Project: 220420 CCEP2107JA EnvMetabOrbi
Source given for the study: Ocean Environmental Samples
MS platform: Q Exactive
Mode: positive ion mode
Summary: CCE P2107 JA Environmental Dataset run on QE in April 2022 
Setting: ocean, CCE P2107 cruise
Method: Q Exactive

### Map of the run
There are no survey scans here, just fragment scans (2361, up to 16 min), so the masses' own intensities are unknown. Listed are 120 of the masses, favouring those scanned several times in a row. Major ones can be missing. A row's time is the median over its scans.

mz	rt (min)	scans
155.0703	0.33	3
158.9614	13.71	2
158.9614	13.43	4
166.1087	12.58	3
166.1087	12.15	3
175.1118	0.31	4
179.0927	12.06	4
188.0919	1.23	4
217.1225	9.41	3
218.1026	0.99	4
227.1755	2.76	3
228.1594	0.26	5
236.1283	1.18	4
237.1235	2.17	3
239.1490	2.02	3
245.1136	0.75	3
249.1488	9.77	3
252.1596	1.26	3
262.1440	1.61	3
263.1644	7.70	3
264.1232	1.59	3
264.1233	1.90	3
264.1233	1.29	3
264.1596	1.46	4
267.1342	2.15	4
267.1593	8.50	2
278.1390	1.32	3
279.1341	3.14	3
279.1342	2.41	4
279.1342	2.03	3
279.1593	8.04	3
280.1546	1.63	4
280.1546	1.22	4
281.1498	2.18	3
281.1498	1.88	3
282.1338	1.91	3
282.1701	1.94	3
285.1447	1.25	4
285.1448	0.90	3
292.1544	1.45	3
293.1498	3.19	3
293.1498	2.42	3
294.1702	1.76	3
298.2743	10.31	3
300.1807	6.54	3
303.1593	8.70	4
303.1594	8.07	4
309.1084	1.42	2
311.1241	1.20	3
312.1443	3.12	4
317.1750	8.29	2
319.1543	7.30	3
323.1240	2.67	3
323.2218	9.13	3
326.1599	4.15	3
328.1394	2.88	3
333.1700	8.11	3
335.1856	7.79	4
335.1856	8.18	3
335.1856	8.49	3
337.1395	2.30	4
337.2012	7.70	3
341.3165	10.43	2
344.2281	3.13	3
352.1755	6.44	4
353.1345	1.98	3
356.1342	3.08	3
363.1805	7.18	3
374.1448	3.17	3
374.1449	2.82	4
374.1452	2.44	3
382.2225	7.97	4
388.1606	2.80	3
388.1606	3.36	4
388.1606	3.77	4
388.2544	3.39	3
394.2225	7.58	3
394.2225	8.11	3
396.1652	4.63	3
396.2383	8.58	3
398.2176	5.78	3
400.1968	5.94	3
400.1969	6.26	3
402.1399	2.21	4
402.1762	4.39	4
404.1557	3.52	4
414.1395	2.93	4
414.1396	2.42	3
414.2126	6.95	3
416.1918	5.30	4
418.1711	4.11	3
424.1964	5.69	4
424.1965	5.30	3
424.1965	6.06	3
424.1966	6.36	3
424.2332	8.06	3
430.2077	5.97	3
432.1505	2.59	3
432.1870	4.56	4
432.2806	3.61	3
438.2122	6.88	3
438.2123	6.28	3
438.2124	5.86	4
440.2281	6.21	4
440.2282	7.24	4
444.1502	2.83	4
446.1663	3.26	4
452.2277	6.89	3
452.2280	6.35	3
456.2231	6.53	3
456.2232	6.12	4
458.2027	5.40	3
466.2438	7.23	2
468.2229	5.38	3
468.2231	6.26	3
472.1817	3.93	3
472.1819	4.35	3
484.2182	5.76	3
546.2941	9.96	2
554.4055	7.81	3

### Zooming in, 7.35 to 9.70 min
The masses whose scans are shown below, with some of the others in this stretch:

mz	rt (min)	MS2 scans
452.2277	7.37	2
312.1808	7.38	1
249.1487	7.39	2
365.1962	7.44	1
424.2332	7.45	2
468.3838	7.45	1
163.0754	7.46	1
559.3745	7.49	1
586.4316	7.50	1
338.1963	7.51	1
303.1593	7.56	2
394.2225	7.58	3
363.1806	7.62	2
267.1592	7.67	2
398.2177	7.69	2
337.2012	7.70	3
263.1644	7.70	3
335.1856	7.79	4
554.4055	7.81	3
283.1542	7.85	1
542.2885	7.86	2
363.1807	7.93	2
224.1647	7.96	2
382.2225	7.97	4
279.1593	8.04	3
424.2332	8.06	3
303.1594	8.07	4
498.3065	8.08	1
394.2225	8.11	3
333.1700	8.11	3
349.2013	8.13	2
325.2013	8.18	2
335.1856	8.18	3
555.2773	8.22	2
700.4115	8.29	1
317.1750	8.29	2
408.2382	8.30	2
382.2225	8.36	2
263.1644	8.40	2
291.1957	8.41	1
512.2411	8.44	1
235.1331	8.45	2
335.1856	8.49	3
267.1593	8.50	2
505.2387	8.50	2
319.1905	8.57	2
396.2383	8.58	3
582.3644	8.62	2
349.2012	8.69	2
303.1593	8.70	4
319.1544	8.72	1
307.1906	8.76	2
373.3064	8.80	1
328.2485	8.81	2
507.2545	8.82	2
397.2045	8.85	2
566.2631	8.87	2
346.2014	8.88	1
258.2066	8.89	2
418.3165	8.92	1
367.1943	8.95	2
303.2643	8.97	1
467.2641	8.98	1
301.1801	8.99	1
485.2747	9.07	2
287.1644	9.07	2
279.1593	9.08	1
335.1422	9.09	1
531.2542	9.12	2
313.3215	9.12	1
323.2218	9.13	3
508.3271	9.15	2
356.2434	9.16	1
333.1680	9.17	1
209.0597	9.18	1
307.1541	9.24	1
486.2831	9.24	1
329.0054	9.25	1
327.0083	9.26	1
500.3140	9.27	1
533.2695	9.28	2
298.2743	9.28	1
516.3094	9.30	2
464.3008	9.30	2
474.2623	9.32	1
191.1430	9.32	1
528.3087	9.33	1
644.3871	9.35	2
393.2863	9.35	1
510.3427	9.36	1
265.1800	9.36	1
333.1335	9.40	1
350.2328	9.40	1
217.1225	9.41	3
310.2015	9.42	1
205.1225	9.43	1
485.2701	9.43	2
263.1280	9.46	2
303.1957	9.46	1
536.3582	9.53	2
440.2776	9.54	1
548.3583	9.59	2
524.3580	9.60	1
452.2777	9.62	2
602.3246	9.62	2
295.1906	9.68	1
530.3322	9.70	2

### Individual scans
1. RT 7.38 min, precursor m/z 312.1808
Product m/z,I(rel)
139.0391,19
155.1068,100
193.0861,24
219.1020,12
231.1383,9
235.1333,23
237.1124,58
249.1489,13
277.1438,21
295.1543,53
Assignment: Ion C16H26NO5+, likely [M+NH4]+ of C16H22O5; structure open.
Peaks:
  139.0391 C7H7O3+
  155.1068 C9H15O2+
  193.0861 C11H13O3+
  219.1020 C13H15O3+
  231.1383 C15H19O2+
  235.1333 C14H19O3+ loss of C2H7NO2
  237.1124 C13H17O4+ loss of C3H9NO
  249.1489 C15H21O3+ loss of CH5NO2
  277.1438 C16H21O4+ loss of H2O + NH3
  295.1543 C16H23O5+ loss of NH3

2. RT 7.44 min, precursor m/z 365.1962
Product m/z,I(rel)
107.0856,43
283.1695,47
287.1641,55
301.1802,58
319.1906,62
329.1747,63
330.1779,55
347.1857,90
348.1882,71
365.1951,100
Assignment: Composition C20H29O6+; not identified further.
Peaks:
  107.0856 C8H11+
  283.1695 C19H23O2+
  287.1641 C18H23O3+ loss of C2H6O3
  301.1802 C19H25O3+ loss of CH2O2 + H2O
  319.1906 C19H27O4+ loss of CH2O2
  329.1747 C20H25O4+ loss of 2 H2O
  347.1857 C20H27O5+ loss of H2O
  365.1951 C20H29O6+ (precursor)

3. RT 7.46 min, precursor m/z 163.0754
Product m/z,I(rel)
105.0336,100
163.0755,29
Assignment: Composition C10H11O2+; not identified further.
Peaks:
  105.0336 C7H5O+ loss of C3H6O
  163.0755 C10H11O2+ (precursor)

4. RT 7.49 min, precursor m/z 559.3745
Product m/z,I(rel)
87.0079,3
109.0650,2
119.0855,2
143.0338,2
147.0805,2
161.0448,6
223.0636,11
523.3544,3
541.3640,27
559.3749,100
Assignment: Ion formula probably C32H51N2O6+.
Peaks:
  87.0079 C3H3O3+
  109.0650 C7H9O+
  119.0855 C9H11+
  143.0338 C6H7O4+
  147.0805 C10H11O+
  161.0448 C6H9O5+
  223.0636 C14H9NO2+•
  523.3544 C32H47N2O4+ loss of 2 H2O
  541.3640 C32H49N2O5+ loss of H2O
  559.3749 C32H51N2O6+ (precursor)

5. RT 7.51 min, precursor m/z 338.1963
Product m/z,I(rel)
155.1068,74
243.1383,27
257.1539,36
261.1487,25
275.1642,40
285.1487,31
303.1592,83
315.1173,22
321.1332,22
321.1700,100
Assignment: Ion C18H28NO5+, likely [M+NH4]+ of C18H24O5; structure open.
Peaks:
  155.1068 C9H15O2+
  243.1383 C16H19O2+
  257.1539 C17H21O2+
  261.1487 C16H21O3+ loss of C2H7NO2
  275.1642 C17H23O3+ loss of CH5NO2
  285.1487 C18H21O3+ loss of 2 H2O + NH3
  303.1592 C18H23O4+ loss of H2O + NH3
  321.1700 C18H25O5+ loss of NH3

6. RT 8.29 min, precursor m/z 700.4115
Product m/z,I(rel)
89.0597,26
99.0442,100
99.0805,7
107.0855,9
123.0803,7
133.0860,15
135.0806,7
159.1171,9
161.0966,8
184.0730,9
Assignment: Ion formula probably C32H62NO15+.
Peaks:
  89.0597 C4H9O2+
  99.0442 C5H7O2+
  99.0805 C6H11O+
  107.0855 C8H11+
  123.0803 C8H11O+
  135.0806 C9H11O+
  159.1171 C12H15+
  161.0966 C11H13O+

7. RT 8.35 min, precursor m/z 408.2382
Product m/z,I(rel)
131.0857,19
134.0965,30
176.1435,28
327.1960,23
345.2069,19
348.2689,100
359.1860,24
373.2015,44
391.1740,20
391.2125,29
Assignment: Composition C22H34NO6+; not identified further.
Peaks:
  131.0857 C10H11+
  176.1435 C12H18N+
  327.1960 C21H27O3+
  345.2069 C21H29O4+ loss of CH5NO2
  359.1860 C21H27O5+
  373.2015 C22H29O5+ loss of H2O + NH3
  391.2125 C22H31O6+ loss of NH3

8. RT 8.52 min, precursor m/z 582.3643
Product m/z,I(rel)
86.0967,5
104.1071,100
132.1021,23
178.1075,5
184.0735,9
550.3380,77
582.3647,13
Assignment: Ion formula probably C31H52NO9+. This scan alone may not settle the call.
Peaks:
  86.0967 C5H12N+
  104.1071 C5H14NO+
  132.1021 C6H14NO2+
  178.1075 C7H16NO4+
  550.3380 C30H48NO8+ loss of CH4O
  582.3647 C31H52NO9+ (precursor)

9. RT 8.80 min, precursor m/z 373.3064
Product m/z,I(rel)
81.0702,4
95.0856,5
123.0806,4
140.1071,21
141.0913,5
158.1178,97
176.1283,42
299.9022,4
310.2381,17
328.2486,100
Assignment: Ion formula probably C20H41N2O4+.
Peaks:
  81.0702 C6H9+
  95.0856 C7H11+
  140.1071 C8H14NO+
  141.0913 C8H13O2+
  158.1178 C8H16NO2+
  176.1283 C8H18NO3+
  310.2381 C18H32NO3+
  328.2486 C18H34NO4+ loss of C2H7N

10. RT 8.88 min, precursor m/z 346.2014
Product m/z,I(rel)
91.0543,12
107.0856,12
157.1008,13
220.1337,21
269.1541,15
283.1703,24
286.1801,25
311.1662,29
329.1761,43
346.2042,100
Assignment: Precursor loses NH3 to 329.1761, C2H4O2 to 286.1801. Low-mass fragments fit 107.0856 C8H11+, 91.0543 C7H7+. Possible markers: 91.0543 (benzyl or tropylium).

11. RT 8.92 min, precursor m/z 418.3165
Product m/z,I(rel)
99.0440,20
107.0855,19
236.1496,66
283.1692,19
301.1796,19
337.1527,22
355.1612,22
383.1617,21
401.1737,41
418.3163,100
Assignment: Low-mass fragments fit 107.0855 C8H11+, 99.0440 C5H7O2+.

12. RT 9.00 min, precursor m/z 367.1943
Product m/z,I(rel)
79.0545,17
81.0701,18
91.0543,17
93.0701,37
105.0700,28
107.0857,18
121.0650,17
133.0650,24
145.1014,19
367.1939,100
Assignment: Ranked ion formulas (unconfirmed): C20H31O4S+ 0.90. The first would be C20H30O4S as [M+H]+. If C20H31O4S+: assigned product ions: 133.0650 C9H9O+, 121.0650 C8H9O+, 107.0857 C8H11+, 105.0700 C8H9+, 93.0701 C7H9+, 91.0543 C7H7+, 81.0701 C6H9+, 79.0545 C6H7+.

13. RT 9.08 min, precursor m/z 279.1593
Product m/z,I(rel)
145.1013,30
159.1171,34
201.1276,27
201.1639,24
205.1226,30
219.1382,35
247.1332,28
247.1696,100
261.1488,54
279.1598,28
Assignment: Ion C16H23O4+, likely [M+H]+ of C16H22O4; structure open.
Peaks:
  159.1171 C12H15+
  201.1276 C14H17O+ loss of C2H6O3
  201.1639 C15H21+ loss of CH2O4
  205.1226 C13H17O2+ loss of C3H6O2
  219.1382 C14H19O2+ loss of C2H4O2
  247.1332 C15H19O3+ loss of CH4O
  261.1488 C16H21O3+ loss of H2O
  279.1598 C16H23O4+ (precursor)

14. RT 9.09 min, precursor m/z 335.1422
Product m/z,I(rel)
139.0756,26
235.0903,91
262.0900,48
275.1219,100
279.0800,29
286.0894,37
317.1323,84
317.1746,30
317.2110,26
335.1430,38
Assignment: Ranked ion formulas (unconfirmed): C17H23N2O3S+ 0.80. The first would be C17H22N2O3S as [M+H]+. If C17H23N2O3S+: assigned ions: 317.1323 C17H21N2O2S+, 286.0894 C16H16NO2S+, 279.0800 C13H15N2O3S+, 275.1219 C15H19N2OS+, 262.0900 C14H16NO2S+, 235.0903 C12H15N2OS+, 139.0756 C8H11O2+. Precursor loses H2O to 317.1323, C4H8 to 279.0800, C2H4O2 to 275.1219.

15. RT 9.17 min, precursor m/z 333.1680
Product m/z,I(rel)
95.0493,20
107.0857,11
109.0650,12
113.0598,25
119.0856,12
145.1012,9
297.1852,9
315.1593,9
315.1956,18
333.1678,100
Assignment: Ion C17H26NaO5+, likely [M+Na]+ of C17H26O5; structure open. This ion alone may not settle the call.
Peaks:
  95.0493 C6H7O+
  107.0857 C8H11+
  109.0650 C7H9O+
  113.0598 C6H9O2+
  119.0856 C9H11+
  333.1678 C17H26NaO5+ (precursor)

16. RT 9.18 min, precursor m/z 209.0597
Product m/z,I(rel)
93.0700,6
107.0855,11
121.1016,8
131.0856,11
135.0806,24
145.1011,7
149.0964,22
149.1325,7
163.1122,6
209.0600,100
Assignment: Ion formula probably C14H9O2+.

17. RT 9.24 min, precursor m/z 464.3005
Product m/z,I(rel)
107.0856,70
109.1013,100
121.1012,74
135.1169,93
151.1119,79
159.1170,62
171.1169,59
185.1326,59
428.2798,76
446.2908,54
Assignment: Composition C26H42NO6+; not identified further.
Peaks:
  107.0856 C8H11+
  109.1013 C8H13+
  121.1012 C9H13+
  135.1169 C10H15+
  151.1119 C10H15O+
  159.1170 C12H15+
  171.1169 C13H15+
  185.1326 C14H17+
  428.2798 C26H38NO4+ loss of 2 H2O
  446.2908 C26H40NO5+ loss of H2O

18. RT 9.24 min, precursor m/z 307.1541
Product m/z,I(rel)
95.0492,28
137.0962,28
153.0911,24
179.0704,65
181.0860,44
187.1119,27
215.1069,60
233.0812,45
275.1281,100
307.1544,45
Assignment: Ion C17H23O5+, likely [M+H]+ of C17H22O5; structure open.
Peaks:
  95.0492 C6H7O+
  137.0962 C9H13O+
  153.0911 C9H13O2+
  179.0704 C10H11O3+
  181.0860 C10H13O3+
  187.1119 C13H15O+
  215.1069 C14H15O2+ loss of C3H8O3
  233.0812 C13H13O4+ loss of C4H10O
  275.1281 C16H19O4+ loss of CH4O
  307.1544 C17H23O5+ (precursor)

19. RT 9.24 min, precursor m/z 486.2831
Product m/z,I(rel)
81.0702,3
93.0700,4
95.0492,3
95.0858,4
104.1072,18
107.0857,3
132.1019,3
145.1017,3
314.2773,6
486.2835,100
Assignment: Composition C26H41NNaO6+; not identified further. This ion alone may not settle the call.
Peaks:
  81.0702 C6H9+
  93.0700 C7H9+
  95.0492 C6H7O+
  95.0858 C7H11+
  104.1072 C5H14NO+
  107.0857 C8H11+
  132.1019 C6H14NO2+
  486.2835 C26H41NNaO6+ (precursor)

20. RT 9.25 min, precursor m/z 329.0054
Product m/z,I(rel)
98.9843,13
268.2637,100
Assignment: Ion formula probably C9H19Cl3O4P+. What was isolated is the M+2 isotope of that ion.

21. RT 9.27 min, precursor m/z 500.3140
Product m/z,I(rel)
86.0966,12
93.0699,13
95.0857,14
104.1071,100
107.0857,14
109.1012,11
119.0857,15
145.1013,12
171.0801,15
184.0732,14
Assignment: Composition C26H47NO6P+; not identified further. This scan alone may not settle the call.
Peaks:
  86.0966 C5H12N+
  93.0699 C7H9+
  95.0857 C7H11+
  104.1071 C5H14NO+
  107.0857 C8H11+
  109.1012 C8H13+
  119.0857 C9H11+
  171.0801 C12H11O+
  184.0732 C5H15NO4P+

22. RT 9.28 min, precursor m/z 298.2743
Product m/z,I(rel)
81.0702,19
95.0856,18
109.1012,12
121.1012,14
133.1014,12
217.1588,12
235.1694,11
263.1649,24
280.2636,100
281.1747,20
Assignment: Composition C18H36NO2+; not identified further.
Peaks:
  81.0702 C6H9+
  95.0856 C7H11+
  109.1012 C8H13+
  121.1012 C9H13+
  280.2636 C18H34NO+ loss of H2O

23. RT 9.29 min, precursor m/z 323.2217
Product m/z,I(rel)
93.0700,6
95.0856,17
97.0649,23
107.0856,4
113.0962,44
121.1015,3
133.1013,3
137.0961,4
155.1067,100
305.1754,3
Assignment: Ion formula probably C19H31O4+.
Peaks:
  93.0700 C7H9+
  95.0856 C7H11+
  97.0649 C6H9O+
  107.0856 C8H11+
  113.0962 C7H13O+
  137.0961 C9H13O+
  155.1067 C9H15O2+

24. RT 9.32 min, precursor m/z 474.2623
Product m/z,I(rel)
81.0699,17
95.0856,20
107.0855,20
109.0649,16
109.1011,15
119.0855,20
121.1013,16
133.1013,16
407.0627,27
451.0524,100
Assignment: Composition C23H41NO7P+; not identified further. This scan alone may not settle the call.
Peaks:
  81.0699 C6H9+
  95.0856 C7H11+
  107.0855 C8H11+
  109.0649 C7H9O+
  109.1011 C8H13+
  119.0855 C9H11+
  121.1013 C9H13+

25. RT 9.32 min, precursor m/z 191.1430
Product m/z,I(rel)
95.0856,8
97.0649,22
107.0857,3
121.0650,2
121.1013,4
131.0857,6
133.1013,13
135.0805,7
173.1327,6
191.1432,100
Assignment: Composition C13H19O+; not identified further.
Peaks:
  95.0856 C7H11+ loss of C6H8O
  97.0649 C6H9O+ loss of C7H10
  107.0857 C8H11+ loss of C5H8O
  121.0650 C8H9O+ loss of C5H10
  121.1013 C9H13+ loss of C4H6O
  131.0857 C10H11+ loss of C3H8O
  135.0805 C9H11O+ loss of C4H8
  173.1327 C13H17+ loss of H2O
  191.1432 C13H19O+ (precursor)

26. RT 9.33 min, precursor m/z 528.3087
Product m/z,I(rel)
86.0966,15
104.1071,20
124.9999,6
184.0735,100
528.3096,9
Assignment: LPC 19:5, C27H46NO7P, [M+H]+; lysophosphatidylcholine by its class-specific fragments.
Peaks:
  86.0966 C5H12N+
  104.1071 C5H14NO+
  124.9999 C2H6O4P+
  184.0735 C5H15NO4P+
  528.3096 C27H47NO7P+ (precursor)

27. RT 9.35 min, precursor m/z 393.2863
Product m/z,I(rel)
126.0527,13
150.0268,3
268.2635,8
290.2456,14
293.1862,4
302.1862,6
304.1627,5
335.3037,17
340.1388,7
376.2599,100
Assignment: Ranked ion formulas (unconfirmed): C21H37N4O3+ 0.92. The first would be C21H36N4O3 as [M+H]+. If C21H37N4O3+: assigned ions: 376.2599 C21H34N3O3+, 268.2635 C17H34NO+. Precursor loses NH3 to 376.2599.

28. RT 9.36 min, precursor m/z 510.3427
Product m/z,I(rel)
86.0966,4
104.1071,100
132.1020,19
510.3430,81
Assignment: Composition C28H48NO7+; not identified further. Class: Fatty Acyls.
Peaks:
  86.0966 C5H12N+
  104.1071 C5H14NO+
  132.1020 C6H14NO2+
  510.3430 C28H48NO7+ (precursor)

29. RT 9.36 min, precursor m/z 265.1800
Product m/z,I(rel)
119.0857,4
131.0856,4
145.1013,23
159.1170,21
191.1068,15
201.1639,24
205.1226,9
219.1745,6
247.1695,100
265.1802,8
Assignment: Composition C16H25O3+; not identified further.
Peaks:
  131.0856 C10H11+
  159.1170 C12H15+
  191.1068 C12H15O2+ loss of C4H10O
  201.1639 C15H21+ loss of CH2O2 + H2O
  205.1226 C13H17O2+ loss of C3H8O
  219.1745 C15H23O+ loss of CH2O2
  247.1695 C16H23O2+ loss of H2O
  265.1802 C16H25O3+ (precursor)

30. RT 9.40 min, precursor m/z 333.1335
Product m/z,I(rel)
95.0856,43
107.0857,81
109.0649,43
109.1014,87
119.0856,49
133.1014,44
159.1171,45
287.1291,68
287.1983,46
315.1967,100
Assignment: Ion formula probably C18H21O6+.
Peaks:
  95.0856 C7H11+
  107.0857 C8H11+
  109.0649 C7H9O+
  109.1014 C8H13+
  119.0856 C9H11+
  159.1171 C12H15+
  287.1291 C17H19O4+ loss of CH2O2

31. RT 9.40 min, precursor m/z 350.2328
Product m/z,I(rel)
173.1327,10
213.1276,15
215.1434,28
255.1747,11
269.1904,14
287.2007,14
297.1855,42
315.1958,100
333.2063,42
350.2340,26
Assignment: Ion C20H32NO4+, likely [M+NH4]+ of C20H28O4; structure open.
Peaks:
  173.1327 C13H17+
  215.1434 C15H19O+
  255.1747 C18H23O+
  269.1904 C19H25O+
  287.2007 C19H27O2+ loss of CH5NO2
  297.1855 C20H25O2+ loss of 2 H2O + NH3
  315.1958 C20H27O3+ loss of H2O + NH3
  333.2063 C20H29O4+ loss of NH3
  350.2340 C20H32NO4+ (precursor)

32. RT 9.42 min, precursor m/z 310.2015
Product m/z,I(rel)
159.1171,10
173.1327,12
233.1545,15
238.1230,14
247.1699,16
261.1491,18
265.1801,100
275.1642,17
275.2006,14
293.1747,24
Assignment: Composition C17H28NO4+; not identified further.
Peaks:
  159.1171 C12H15+
  173.1327 C13H17+
  233.1545 C15H21O2+ loss of C2H7NO2
  247.1699 C16H23O2+ loss of CH5NO2
  261.1491 C16H21O3+
  265.1801 C16H25O3+ loss of CH3NO
  275.1642 C17H23O3+ loss of H2O + NH3
  293.1747 C17H25O4+ loss of NH3

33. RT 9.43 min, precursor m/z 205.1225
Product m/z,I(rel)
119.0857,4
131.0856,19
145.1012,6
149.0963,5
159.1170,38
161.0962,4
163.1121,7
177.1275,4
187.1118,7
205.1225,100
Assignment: Composition C13H17O2+; not identified further.
Peaks:
  119.0857 C9H11+ loss of C4H6O2
  131.0856 C10H11+ loss of C3H6O2
  149.0963 C10H13O+ loss of C3H4O
  159.1170 C12H15+ loss of CH2O2
  161.0962 C11H13O+ loss of C2H4O
  163.1121 C11H15O+ loss of C2H2O
  177.1275 C12H17O+ loss of CO
  187.1118 C13H15O+ loss of H2O
  205.1225 C13H17O2+ (precursor)

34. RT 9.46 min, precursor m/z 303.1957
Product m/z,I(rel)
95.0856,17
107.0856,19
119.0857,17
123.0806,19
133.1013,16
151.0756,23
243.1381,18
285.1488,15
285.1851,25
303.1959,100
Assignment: Composition C19H27O3+; not identified further.
Peaks:
  95.0856 C7H11+
  107.0856 C8H11+
  119.0857 C9H11+
  123.0806 C8H11O+
  151.0756 C9H11O2+
  243.1381 C16H19O2+ loss of C3H8O
  285.1851 C19H25O2+ loss of H2O
  303.1959 C19H27O3+ (precursor)

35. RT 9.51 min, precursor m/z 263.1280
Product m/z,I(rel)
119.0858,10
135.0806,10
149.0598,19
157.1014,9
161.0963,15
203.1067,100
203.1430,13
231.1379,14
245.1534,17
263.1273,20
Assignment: Composition C15H19O4+; not identified further.
Peaks:
  119.0858 C9H11+
  135.0806 C9H11O+
  149.0598 C9H9O2+
  157.1014 C12H13+
  161.0963 C11H13O+
  203.1067 C13H15O2+ loss of C2H4O2
  263.1273 C15H19O4+ (precursor)

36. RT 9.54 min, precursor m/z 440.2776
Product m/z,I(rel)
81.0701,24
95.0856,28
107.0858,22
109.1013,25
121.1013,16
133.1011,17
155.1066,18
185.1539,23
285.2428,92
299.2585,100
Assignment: [M+H]+ of LPE 15:0, C20H42NO7P (rule-based lipid annotation).
Peaks:
  81.0701 C6H9+
  95.0856 C7H11+
  107.0858 C8H11+
  109.1013 C8H13+
  121.1013 C9H13+
  155.1066 C9H15O2+
  185.1539 C11H21O2+
  285.2428 C17H33O3+
  299.2585 C18H35O3+

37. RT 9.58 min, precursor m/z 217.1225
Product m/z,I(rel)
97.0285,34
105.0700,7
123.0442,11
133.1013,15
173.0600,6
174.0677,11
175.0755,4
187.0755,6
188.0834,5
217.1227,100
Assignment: Composition C14H17O2+; not identified further.
Peaks:
  97.0285 C5H5O2+
  105.0700 C8H9+
  123.0442 C7H7O2+ loss of C7H10
  173.0600 C11H9O2+ loss of C3H8
  174.0677 C11H10O2+•
  175.0755 C11H11O2+ loss of C3H6
  187.0755 C12H11O2+ loss of C2H6
  188.0834 C12H12O2+•
  217.1227 C14H17O2+ (precursor)

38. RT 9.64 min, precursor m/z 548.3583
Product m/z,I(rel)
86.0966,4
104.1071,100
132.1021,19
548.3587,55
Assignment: Precursor ion composition C31H50NO7+; no structure assigned.
Peaks:
  86.0966 C5H12N+
  104.1071 C5H14NO+
  132.1021 C6H14NO2+
  548.3587 C31H50NO7+ (precursor)

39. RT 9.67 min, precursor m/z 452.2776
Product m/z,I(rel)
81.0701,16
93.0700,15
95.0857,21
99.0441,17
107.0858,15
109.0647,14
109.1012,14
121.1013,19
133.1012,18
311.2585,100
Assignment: [M+H]+ of LPE 16:1, C21H42NO7P (rule-based lipid annotation).
Peaks:
  81.0701 C6H9+
  93.0700 C7H9+
  95.0857 C7H11+
  99.0441 C5H7O2+
  107.0858 C8H11+
  109.0647 C7H9O+
  109.1012 C8H13+
  121.1013 C9H13+
  311.2585 C19H35O3+

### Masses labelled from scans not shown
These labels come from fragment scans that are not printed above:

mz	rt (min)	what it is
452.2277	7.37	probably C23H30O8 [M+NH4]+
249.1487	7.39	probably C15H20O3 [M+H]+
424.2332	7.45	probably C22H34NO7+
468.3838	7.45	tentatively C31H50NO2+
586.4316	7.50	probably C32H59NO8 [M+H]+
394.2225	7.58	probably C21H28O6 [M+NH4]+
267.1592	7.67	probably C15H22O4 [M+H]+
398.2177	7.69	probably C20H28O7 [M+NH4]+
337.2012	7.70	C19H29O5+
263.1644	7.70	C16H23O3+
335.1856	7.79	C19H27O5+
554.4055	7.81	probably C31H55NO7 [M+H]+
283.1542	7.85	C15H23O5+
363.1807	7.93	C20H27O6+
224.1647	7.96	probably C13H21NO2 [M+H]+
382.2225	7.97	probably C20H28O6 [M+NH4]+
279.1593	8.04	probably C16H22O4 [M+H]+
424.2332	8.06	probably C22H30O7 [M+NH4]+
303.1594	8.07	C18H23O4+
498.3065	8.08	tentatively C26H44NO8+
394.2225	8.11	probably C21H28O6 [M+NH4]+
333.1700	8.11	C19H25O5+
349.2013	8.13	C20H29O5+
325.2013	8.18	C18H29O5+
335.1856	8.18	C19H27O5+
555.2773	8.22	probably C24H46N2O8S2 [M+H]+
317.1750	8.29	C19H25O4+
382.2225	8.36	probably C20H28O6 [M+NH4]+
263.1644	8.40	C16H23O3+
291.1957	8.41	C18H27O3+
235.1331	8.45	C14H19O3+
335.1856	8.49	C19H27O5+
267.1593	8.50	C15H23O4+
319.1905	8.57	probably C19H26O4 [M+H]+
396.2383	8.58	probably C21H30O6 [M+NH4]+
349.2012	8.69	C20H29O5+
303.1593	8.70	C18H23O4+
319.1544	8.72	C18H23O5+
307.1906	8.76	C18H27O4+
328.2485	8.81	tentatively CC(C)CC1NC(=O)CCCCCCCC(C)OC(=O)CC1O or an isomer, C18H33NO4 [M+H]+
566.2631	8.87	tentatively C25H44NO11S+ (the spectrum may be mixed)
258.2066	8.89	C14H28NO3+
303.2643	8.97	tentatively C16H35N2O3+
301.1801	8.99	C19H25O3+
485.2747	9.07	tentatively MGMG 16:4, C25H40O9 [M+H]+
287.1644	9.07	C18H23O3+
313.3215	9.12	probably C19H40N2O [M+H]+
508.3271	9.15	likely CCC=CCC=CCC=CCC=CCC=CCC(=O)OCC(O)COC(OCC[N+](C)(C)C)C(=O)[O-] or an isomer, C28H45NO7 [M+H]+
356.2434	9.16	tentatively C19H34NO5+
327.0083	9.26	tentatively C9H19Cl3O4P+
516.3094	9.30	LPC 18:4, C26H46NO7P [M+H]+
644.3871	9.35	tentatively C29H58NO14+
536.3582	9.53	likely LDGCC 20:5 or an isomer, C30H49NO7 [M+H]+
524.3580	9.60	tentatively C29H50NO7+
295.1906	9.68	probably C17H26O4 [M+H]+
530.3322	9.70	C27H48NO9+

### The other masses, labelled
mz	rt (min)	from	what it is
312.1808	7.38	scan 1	probably C16H22O5 [M+NH4]+
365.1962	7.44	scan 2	C20H29O6+
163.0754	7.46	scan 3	C10H11O2+
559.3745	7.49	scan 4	tentatively C32H51N2O6+
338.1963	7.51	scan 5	probably C18H24O5 [M+NH4]+
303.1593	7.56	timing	probably [M+H-H2O]+ of the molecule that gives 338.1963 (C18H24O5)
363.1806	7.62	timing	probably [M+H-H2O]+ of the molecule that gives 398.2177 (C20H28O7)
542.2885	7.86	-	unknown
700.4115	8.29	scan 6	tentatively C32H62NO15+
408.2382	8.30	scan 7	C22H34NO6+
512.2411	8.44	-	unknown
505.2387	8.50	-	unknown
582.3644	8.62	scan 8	tentatively C31H52NO9+
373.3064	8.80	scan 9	tentatively C20H41N2O4+
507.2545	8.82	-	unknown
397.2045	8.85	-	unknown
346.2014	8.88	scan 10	unknown
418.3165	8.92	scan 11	unknown
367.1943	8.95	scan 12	unknown
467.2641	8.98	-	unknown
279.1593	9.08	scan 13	probably C16H22O4 [M+H]+
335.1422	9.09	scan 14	unknown
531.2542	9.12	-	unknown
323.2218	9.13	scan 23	tentatively C19H31O4+
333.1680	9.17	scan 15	probably C17H26O5 [M+Na]+
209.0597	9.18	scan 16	tentatively C14H9O2+
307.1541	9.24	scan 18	probably C17H22O5 [M+H]+
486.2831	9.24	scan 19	probably C26H41NNaO6+
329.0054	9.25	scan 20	perhaps an isotope peak of C9H19Cl3O4P+
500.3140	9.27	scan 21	probably C26H47NO6P+
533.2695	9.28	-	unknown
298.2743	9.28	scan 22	C18H36NO2+
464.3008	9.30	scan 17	C26H42NO6+
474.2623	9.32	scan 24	probably C23H41NO7P+
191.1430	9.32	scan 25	C13H19O+
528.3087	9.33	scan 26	LPC 19:5, C27H46NO7P [M+H]+
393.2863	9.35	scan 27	unknown
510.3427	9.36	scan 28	C28H48NO7+
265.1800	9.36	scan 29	C16H25O3+
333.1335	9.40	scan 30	tentatively C18H21O6+
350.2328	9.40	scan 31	probably C20H28O4 [M+NH4]+
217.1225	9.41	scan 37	C14H17O2+
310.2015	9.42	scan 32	C17H28NO4+
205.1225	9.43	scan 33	C13H17O2+
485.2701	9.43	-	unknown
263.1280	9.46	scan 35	C15H19O4+
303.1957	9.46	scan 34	C19H27O3+
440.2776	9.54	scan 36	LPE 15:0, C20H42NO7P [M+H]+
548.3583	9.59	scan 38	C31H50NO7+
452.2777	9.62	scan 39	LPE 16:1, C21H42NO7P [M+H]+
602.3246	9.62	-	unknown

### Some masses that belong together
- At 7.51 min, 2 masses probably come from one molecule, C18H24O5: 338.1963 [M+NH4]+ and 303.1593 [M+H-H2O]+.
- At 7.69 min, 2 masses probably come from one molecule, C20H28O7: 398.2177 [M+NH4]+ and 363.1806 [M+H-H2O]+.